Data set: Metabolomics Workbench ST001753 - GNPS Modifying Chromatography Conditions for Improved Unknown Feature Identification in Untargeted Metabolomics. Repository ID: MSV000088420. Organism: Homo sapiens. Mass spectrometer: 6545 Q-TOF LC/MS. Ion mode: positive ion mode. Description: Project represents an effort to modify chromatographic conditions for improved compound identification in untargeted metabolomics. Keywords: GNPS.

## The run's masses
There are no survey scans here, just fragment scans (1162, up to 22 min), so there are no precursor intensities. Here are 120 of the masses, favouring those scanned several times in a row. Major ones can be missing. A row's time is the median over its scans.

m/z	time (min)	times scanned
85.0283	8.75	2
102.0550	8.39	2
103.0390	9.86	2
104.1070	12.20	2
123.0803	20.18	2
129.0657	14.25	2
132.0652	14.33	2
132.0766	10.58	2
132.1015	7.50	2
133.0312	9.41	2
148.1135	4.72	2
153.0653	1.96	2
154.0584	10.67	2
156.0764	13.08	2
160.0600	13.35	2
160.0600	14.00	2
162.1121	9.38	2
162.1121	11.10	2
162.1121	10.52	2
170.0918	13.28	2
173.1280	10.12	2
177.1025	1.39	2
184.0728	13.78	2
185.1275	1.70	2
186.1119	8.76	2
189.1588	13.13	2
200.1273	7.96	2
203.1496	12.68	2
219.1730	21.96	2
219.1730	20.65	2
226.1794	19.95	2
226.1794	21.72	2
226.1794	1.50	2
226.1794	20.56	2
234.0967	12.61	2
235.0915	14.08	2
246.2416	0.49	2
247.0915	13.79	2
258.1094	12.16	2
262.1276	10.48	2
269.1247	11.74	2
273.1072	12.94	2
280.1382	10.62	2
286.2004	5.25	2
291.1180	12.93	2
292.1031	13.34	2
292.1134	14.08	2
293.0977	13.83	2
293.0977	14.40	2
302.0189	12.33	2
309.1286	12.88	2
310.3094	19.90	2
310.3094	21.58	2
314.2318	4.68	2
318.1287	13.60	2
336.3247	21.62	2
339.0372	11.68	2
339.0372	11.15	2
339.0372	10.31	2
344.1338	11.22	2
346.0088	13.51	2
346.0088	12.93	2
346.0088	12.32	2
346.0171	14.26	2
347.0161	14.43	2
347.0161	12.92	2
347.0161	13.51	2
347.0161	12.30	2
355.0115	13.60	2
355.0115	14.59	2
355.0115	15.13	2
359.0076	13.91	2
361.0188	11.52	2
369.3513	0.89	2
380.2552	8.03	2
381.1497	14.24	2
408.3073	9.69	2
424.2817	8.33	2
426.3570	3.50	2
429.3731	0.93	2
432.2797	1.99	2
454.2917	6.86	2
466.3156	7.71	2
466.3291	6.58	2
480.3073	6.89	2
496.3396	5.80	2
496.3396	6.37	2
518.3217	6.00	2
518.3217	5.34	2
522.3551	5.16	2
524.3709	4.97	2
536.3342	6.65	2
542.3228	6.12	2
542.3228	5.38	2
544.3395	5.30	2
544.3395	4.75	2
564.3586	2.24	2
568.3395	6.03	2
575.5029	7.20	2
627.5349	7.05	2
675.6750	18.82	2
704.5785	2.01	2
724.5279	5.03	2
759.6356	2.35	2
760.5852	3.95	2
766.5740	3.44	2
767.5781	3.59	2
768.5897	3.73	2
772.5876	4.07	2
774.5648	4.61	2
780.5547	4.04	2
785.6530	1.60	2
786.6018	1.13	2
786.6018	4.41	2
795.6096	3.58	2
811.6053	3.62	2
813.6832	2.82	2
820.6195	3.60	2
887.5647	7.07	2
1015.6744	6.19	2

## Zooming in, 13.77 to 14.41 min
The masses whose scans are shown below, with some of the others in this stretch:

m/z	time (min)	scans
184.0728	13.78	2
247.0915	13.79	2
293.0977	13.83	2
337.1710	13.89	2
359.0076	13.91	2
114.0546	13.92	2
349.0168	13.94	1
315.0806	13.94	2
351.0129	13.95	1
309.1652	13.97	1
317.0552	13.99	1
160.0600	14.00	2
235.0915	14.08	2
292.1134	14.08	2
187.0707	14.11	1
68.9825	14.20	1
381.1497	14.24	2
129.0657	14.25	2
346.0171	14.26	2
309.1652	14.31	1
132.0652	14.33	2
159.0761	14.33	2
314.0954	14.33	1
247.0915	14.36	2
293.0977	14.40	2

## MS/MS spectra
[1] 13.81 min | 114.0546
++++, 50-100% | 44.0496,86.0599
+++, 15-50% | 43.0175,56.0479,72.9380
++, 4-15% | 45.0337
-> Ion C5H8NO2+, likely [M+H]+ of C5H7NO2; structure open. (p = 0.70).
Peak formulas, by exact mass:
- m/z 43.0175 C2H3O+ loss of C3H5NO
- m/z 44.0496 C2H6N+ loss of C3H2O2
- m/z 45.0337 C2H5O+ loss of C3H3NO
- m/z 86.0599 C4H8NO+ loss of CO

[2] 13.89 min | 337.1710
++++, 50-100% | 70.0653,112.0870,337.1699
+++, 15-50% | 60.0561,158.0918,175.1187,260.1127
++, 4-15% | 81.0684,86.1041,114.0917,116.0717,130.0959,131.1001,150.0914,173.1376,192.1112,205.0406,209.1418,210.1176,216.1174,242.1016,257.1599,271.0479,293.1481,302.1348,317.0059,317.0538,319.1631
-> Best ion formula, uncertain: C12H25N4O7+. (p = 0.52). Likely class: Carboxylic acids and derivatives.
Peak formulas, by exact mass:
- m/z 70.0653 C4H8N+
- m/z 112.0870 C5H10N3+
- m/z 150.0914 C9H12NO+
- m/z 158.0918 C6H12N3O2+
- m/z 175.1187 C6H15N4O2+
- m/z 242.1016 C11H16NO5+
- m/z 257.1599 C11H21N4O3+ loss of CH4O4
- m/z 260.1127 C11H18NO6+ loss of CH7N3O
- m/z 302.1348 C12H20N3O6+ loss of H2O + NH3
- m/z 337.1699 C12H25N4O7+ precursor
Candidates for C12H24N4O7 [M+H]+, with the chance of each:
- N2-Fructopyranosylarginine, N=C(N)NCCCC(NCC1(O)OCC(O)C(O)C1O)C(=O)O 16%
- NC(N)=NCCCC(NCC(=O)C(O)C(O)C(O)CO)C(=O)O 8%
- NC(N)=NCCCC(N)C(=O)OCC1OC(O)C(O)C(O)C1O 3%
- something else 73%

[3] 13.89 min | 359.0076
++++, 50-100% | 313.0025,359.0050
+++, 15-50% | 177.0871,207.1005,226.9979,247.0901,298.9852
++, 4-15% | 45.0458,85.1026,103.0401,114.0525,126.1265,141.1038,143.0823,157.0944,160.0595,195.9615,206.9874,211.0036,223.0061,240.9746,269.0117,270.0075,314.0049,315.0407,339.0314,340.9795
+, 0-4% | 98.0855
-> Precursor loses CH2O2 to 313.0025, C2H4O2 to 298.9852. Small ions: 126.1265 C8H16N+. Formula: undetermined. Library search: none.

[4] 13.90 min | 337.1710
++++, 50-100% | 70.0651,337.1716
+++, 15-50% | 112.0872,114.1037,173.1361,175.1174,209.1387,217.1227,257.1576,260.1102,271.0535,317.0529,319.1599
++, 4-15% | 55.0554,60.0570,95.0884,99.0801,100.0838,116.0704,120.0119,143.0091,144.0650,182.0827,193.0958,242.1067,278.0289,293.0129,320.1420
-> Precursor loses H2O to 319.1599, C6H10O5 to 175.1174. Small ions: 144.0650 C6H10NO3+, 116.0704 C5H10NO2+, 70.0651 C4H8N+. Often a marker: 70.0651 (proline immonium); isomers are possible. Formula: undetermined. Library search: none.

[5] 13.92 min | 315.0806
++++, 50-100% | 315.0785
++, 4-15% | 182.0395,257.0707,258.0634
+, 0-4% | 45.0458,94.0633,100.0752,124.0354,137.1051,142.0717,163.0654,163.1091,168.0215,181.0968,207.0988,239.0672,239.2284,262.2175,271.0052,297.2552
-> Best ion formula, uncertain: C10H16N2NaO8+.

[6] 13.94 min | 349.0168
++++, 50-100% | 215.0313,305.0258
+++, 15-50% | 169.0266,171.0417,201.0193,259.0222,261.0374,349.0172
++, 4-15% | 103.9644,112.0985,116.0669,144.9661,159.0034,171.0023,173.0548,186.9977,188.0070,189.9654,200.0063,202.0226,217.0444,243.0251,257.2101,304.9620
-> Precursor loses CO2 to 305.0258. Candidate ion formulas, none certain: C9H10N4O9P+ 0.08. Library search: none.

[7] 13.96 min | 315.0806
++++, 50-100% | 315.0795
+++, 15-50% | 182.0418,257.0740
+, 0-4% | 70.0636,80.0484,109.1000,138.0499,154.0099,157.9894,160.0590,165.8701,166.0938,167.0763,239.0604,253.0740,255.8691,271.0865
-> Formula: undetermined. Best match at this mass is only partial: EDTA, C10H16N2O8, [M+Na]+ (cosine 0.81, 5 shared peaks).

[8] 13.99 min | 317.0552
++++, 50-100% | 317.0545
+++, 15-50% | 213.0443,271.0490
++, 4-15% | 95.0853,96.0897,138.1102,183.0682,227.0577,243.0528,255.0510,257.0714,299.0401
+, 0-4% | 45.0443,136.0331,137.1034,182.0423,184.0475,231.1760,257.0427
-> Precursor loses CH2O2 to 271.0490. Small ions: 95.0853 C7H11+. Candidate ion formulas, none certain: C10H13N4O6S+ 0.23. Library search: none.

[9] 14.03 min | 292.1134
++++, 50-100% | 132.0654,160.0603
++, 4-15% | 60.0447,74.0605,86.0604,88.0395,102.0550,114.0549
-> Tentatively NC(=O)CN(CCN(CC(=O)O)CC(=O)O)CC(=O)O (C10H17N3O7, [M+H]+). (p = 0.69). Likely class: Carboxylic acids and derivatives.
Peak formulas, by exact mass:
- m/z 60.0447 C2H6NO+
- m/z 74.0605 C3H8NO+
- m/z 86.0604 C4H8NO+
- m/z 88.0395 C3H6NO2+
- m/z 102.0550 C4H8NO2+
- m/z 114.0549 C5H8NO2+
- m/z 132.0654 C5H10NO3+
- m/z 160.0603 C6H10NO4+
Candidates for C10H17N3O7 [M+H]+, with the chance of each:
- NC(=O)CN(CCN(CC(=O)O)CC(=O)O)CC(=O)O 69%
- something else 31%

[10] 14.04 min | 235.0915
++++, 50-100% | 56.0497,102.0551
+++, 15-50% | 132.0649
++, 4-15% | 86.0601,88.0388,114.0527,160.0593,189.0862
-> Likely Ethylenediaminetriacetic acid, O=C(O)CNCCN(CC(=O)O)CC(=O)O (C8H14N2O6, [M+H]+). (p = 0.70). Likely class: Carboxylic acids and derivatives.
Peak formulas, by exact mass:
- m/z 56.0497 C3H6N+
- m/z 86.0601 C4H8NO+
- m/z 88.0388 C3H6NO2+
- m/z 102.0551 C4H8NO2+ from *CCNCC(=O)O
- m/z 132.0649 C5H10NO3+
- m/z 160.0593 C6H10NO4+ from *CCN(CC(=O)O)CC(=O)O
- m/z 189.0862 C7H13N2O4+ loss of CH2O2
Candidates for C8H14N2O6 [M+H]+, with the chance of each:
- Ethylenediaminetriacetic acid, O=C(O)CNCCN(CC(=O)O)CC(=O)O 70%
- something else 30%

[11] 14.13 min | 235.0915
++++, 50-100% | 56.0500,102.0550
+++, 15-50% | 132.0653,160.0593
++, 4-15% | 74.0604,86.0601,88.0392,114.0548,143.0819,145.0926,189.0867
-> Tentatively Ethylenediaminetriacetic acid, O=C(O)CNCCN(CC(=O)O)CC(=O)O (C8H14N2O6, [M+H]+). (p = 0.70). Likely class: Carboxylic acids and derivatives.
Peak formulas, by exact mass:
- m/z 56.0500 C3H6N+
- m/z 74.0604 C3H8NO+
- m/z 86.0601 C4H8NO+
- m/z 88.0392 C3H6NO2+
- m/z 102.0550 C4H8NO2+
- m/z 114.0548 C5H8NO2+
- m/z 132.0653 C5H10NO3+
- m/z 143.0819 C6H11N2O2+ loss of C2H4O4
- m/z 160.0593 C6H10NO4+ loss of C2H5NO2
- m/z 189.0867 C7H13N2O4+ loss of CH2O2
Candidates for C8H14N2O6 [M+H]+, with the chance of each:
- Ethylenediaminetriacetic acid, O=C(O)CNCCN(CC(=O)O)CC(=O)O 70%
- something else 30%

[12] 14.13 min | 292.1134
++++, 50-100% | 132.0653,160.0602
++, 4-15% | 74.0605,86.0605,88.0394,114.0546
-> Tentatively NC(=O)CN(CCN(CC(=O)O)CC(=O)O)CC(=O)O (C10H17N3O7, [M+H]+). (p = 0.69). Likely class: Carboxylic acids and derivatives.
Peak formulas, by exact mass:
- m/z 74.0605 C3H8NO+
- m/z 86.0605 C4H8NO+
- m/z 88.0394 C3H6NO2+
- m/z 114.0546 C5H8NO2+
- m/z 132.0653 C5H10NO3+
- m/z 160.0602 C6H10NO4+
Candidates for C10H17N3O7 [M+H]+, with the chance of each:
- NC(=O)CN(CCN(CC(=O)O)CC(=O)O)CC(=O)O 69%
- something else 31%

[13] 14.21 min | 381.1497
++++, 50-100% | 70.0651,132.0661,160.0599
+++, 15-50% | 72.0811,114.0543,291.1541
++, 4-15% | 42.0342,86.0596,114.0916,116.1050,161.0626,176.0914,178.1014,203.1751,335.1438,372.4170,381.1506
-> [M+H]+, C14H24N2O10, C(COCCOCCN(CC(=O)O)CC(=O)O)N(CC(=O)O)CC(=O)O, EGTA [level 2]. (Carboxylic acids and derivatives).
Peak formulas, by exact mass:
- m/z 70.0651 C4H8N+
- m/z 72.0811 C4H10N+
- m/z 86.0596 C4H8NO+
- m/z 114.0543 C5H8NO2+
- m/z 114.0916 C6H12NO+
- m/z 132.0661 C5H10NO3+
- m/z 160.0599 C6H10NO4+ from *CCN(CC(=O)O)CC(=O)O
- m/z 176.0914 C7H14NO4+
- m/z 203.1751 C10H23N2O2+
- m/z 291.1541 C12H23N2O6+ loss of C2H2O4
- m/z 335.1438 C13H23N2O8+ loss of CH2O2
- m/z 381.1506 C14H25N2O10+ precursor

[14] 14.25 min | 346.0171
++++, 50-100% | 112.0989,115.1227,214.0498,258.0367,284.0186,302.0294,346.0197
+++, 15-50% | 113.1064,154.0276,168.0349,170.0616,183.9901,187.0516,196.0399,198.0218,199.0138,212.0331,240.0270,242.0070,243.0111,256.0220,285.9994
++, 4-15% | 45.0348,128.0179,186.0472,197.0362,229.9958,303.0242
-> Small ions: 115.1227 C6H15N2+, 113.1064 C6H13N2+. Formula: undetermined. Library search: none.

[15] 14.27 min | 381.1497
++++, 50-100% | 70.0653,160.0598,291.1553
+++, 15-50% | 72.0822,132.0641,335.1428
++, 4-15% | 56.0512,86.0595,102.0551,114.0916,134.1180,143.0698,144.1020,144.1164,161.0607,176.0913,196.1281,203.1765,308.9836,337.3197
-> Tentatively EGTA, O=C(O)CN(CCOCCOCCN(CC(=O)O)CC(=O)O)CC(=O)O (C14H24N2O10, [M+H]+). (p = 0.63). Likely class: Carboxylic acids and derivatives.
Peak formulas, by exact mass:
- m/z 70.0653 C4H8N+
- m/z 86.0595 C4H8NO+
- m/z 102.0551 C4H8NO2+
- m/z 114.0916 C6H12NO+
- m/z 134.1180 C6H16NO2+
- m/z 143.0698 C7H11O3+
- m/z 144.1020 C7H14NO2+
- m/z 160.0598 C6H10NO4+
- m/z 176.0913 C7H14NO4+
- m/z 291.1553 C12H23N2O6+ loss of C2H2O4
- m/z 335.1428 C13H23N2O8+ loss of CH2O2
Candidates for C14H24N2O10 [M+H]+, with the chance of each:
- EGTA, O=C(O)CN(CCOCCOCCN(CC(=O)O)CC(=O)O)CC(=O)O 63%
- O=COCN(CCOCCOCCN(CC(=O)O)CC(=O)O)COC=O 6%
- CCN(CC(=O)O)C(OCCOC(C(=O)O)N(CC)CC(=O)O)C(=O)O 4%
- CC(OCCN(CC(=O)O)CC(=O)O)OCCN(CC(=O)O)CC(=O)O 4%
- C=C(OO)N(CCOCCOCCN(CC(=O)O)CC(=O)O)C(=C)OO 3%
- something else 20%

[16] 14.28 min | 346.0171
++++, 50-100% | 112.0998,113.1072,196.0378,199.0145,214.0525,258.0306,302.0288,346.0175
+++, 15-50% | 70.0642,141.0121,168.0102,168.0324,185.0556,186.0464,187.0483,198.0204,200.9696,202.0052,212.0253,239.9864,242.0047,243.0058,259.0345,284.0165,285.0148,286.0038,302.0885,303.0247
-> Likely metal adduct ion. (p = 0.54)

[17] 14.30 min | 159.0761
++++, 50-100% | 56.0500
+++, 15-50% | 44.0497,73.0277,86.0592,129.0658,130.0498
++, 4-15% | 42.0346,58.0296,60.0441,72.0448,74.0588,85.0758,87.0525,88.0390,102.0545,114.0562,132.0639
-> Ion C6H11N2O3+, likely [M+H]+ of C6H10N2O3; structure open. (p = 0.81). Likely class: Carboxylic acids and derivatives.
Peak formulas, by exact mass:
- m/z 42.0346 C2H4N+
- m/z 44.0497 C2H6N+
- m/z 56.0500 C3H6N+
- m/z 58.0296 C2H4NO+
- m/z 60.0441 C2H6NO+ loss of C4H5NO2
- m/z 72.0448 C3H6NO+ loss of C3H5NO2
- m/z 73.0277 C3H5O2+ loss of C3H6N2O
- m/z 85.0758 C4H9N2+ loss of C2H2O3
- m/z 86.0592 C4H8NO+ loss of C2H3NO2
- m/z 88.0390 C3H6NO2+ loss of C3H5NO
- m/z 102.0545 C4H8NO2+ loss of C2H3NO
- m/z 129.0658 C5H9N2O2+ loss of CH2O
- m/z 130.0498 C5H8NO3+ loss of CH3N

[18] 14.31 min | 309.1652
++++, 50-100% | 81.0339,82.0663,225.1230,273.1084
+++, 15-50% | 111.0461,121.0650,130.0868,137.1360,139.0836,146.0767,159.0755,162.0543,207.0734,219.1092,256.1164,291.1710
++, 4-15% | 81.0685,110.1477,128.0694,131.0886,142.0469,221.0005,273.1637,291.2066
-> Likely fructosyl-lysine, NC(CCCCNCC(=O)C(O)C(O)C(O)CO)C(=O)O (C12H24N2O7, [M+H]+). A better scan would help confirm this. (p = 0.72).
Peak formulas, by exact mass:
- m/z 81.0339 C5H5O+
- m/z 121.0650 C8H9O+
- m/z 128.0694 C6H10NO2+
- m/z 130.0868 C6H12NO2+ from *CCCCC(N)C(=O)O
- m/z 159.0755 C6H11N2O3+
- m/z 162.0543 C9H8NO2+
- m/z 225.1230 C11H17N2O3+
- m/z 256.1164 C12H18NO5+ loss of 2 H2O + NH3
Candidates for C12H24N2O7 [M+H]+, with the chance of each:
- fructosyl-lysine, NC(CCCCNCC(=O)C(O)C(O)C(O)CO)C(=O)O 72%
- something else 28%

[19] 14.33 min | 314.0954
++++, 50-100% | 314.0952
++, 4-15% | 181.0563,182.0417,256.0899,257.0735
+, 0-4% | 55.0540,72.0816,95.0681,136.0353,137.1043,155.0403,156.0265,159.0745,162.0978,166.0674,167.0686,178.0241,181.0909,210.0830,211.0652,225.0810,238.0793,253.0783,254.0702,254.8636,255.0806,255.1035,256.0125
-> Ion C10H17N3NaO7+, likely [M+Na]+ of C10H17N3O7; structure open. (p = 0.93).
Peak formulas, by exact mass:
- m/z 55.0540 C4H7+
- m/z 72.0816 C4H10N+
- m/z 137.1043 C6H14N2Na+
- m/z 156.0265 C4H7NNaO4+
- m/z 159.0745 C4H12N2NaO3+
- m/z 178.0241 C7H4N3O3+
- m/z 182.0417 C6H9NNaO4+
- m/z 238.0793 C8H13N3NaO4+ loss of C2H4O3
- m/z 253.0783 C9H14N2NaO5+ loss of CH3NO2
- m/z 256.0899 C8H15N3NaO5+ loss of C2H2O2
- m/z 257.0735 C8H14N2NaO6+ loss of C2H3NO
- m/z 314.0952 C10H17N3NaO7+ precursor
Candidates for C10H17N3O7 [M+Na]+, with the chance of each:
- NC(=O)CN(CCN(CC(=O)O)CC(=O)O)CC(=O)O 45%
- O=C(O)CNC(=O)CNCCN(CC(=O)O)CC(=O)O (in silico) 5%
- something else 50%

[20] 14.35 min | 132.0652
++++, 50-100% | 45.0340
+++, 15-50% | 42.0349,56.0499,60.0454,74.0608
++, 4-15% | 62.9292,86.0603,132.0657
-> Ion C5H10NO3+, likely [M+H]+ of C5H9NO3; structure open. (p = 0.91).
Peak formulas, by exact mass:
- m/z 45.0340 C2H5O+ loss of C3H5NO2
- m/z 56.0499 C3H6N+ loss of C2H4O3
- m/z 74.0608 C3H8NO+ loss of C2H2O2
- m/z 86.0603 C4H8NO+ loss of CH2O2
- m/z 132.0657 C5H10NO3+ precursor
Candidates for C5H9NO3 [M+H]+, with the chance of each:
- 3-(2-hydroxyethyl)-1,3-oxazolidin-5-one, O=C1CN(CCO)CO1 8%
- 2-(1,3-oxazolidin-3-yl)acetic acid, O=C(O)CN1CCOC1 8%
- something else 84%

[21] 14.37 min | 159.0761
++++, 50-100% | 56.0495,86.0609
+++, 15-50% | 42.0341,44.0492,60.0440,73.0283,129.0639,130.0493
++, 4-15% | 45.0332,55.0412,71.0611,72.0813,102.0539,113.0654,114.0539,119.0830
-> Ion C6H11N2O3+, likely [M+H]+ of C6H10N2O3; structure open. (p = 0.81). Likely class: Carboxylic acids and derivatives.
Peak formulas, by exact mass:
- m/z 42.0341 C2H4N+
- m/z 44.0492 C2H6N+
- m/z 45.0332 C2H5O+
- m/z 56.0495 C3H6N+
- m/z 60.0440 C2H6NO+ loss of C4H5NO2
- m/z 71.0611 C3H7N2+ loss of C3H4O3
- m/z 72.0813 C4H10N+ loss of C2HNO3
- m/z 73.0283 C3H5O2+ loss of C3H6N2O
- m/z 86.0609 C4H8NO+ loss of C2H3NO2
- m/z 102.0539 C4H8NO2+ loss of C2H3NO
- m/z 114.0539 C5H8NO2+ loss of CH3NO
- m/z 130.0493 C5H8NO3+ loss of CH3N

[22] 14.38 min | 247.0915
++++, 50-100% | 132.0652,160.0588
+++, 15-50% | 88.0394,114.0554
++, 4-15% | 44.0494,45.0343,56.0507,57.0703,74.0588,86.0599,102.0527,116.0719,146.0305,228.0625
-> Ion formula C9H15N2O6+; adduct and structure open. (p = 1.00). Likely class: Carboxylic acids and derivatives.
Peak formulas, by exact mass:
- m/z 44.0494 C2H6N+
- m/z 45.0343 C2H5O+
- m/z 57.0703 C4H9+
- m/z 86.0599 C4H8NO+
- m/z 88.0394 C3H6NO2+
- m/z 114.0554 C5H8NO2+
- m/z 132.0652 C5H10NO3+
Candidates, with the chance of each:
- O=C(O)CN(CO)CCN(CC(=O)O)CC(=O)O as [M+H-H2O]+ 17%
- C=[N+](CCN(CC(=O)O)CC(=O)O)CC(=O)O as [M]+ 6%
- something else 77%

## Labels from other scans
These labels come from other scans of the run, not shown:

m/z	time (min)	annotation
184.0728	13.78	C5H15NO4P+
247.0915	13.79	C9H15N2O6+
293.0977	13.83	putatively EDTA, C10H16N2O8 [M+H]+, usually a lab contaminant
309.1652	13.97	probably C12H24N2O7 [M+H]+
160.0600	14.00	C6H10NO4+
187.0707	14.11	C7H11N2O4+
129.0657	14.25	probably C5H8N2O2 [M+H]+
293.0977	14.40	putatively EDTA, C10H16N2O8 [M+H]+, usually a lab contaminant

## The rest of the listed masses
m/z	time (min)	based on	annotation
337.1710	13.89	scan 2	tentatively C12H25N4O7+
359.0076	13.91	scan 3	unassigned
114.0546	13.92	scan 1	probably C5H7NO2 [M+H]+
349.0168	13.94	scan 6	unassigned
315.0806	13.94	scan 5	tentatively C10H16N2NaO8+
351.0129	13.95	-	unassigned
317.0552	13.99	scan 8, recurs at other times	unassigned (perhaps background, or a peak's tail)
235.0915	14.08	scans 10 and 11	likely Ethylenediaminetriacetic acid, C8H14N2O6 [M+H]+
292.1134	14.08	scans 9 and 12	tentatively NC(=O)CN(CCN(CC(=O)O)CC(=O)O)CC(=O)O, C10H17N3O7 [M+H]+, usually a lab contaminant
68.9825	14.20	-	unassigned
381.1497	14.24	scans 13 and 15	putatively EGTA, C14H24N2O10 [M+H]+, usually a lab contaminant
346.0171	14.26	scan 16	probably a metal adduct ion
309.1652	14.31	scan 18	likely fructosyl-lysine, C12H24N2O7 [M+H]+
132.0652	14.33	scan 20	probably C5H9NO3 [M+H]+
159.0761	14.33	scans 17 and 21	probably C6H10N2O3 [M+H]+
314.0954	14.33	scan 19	probably C10H17N3O7 [M+Na]+
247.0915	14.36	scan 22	C9H15N2O6+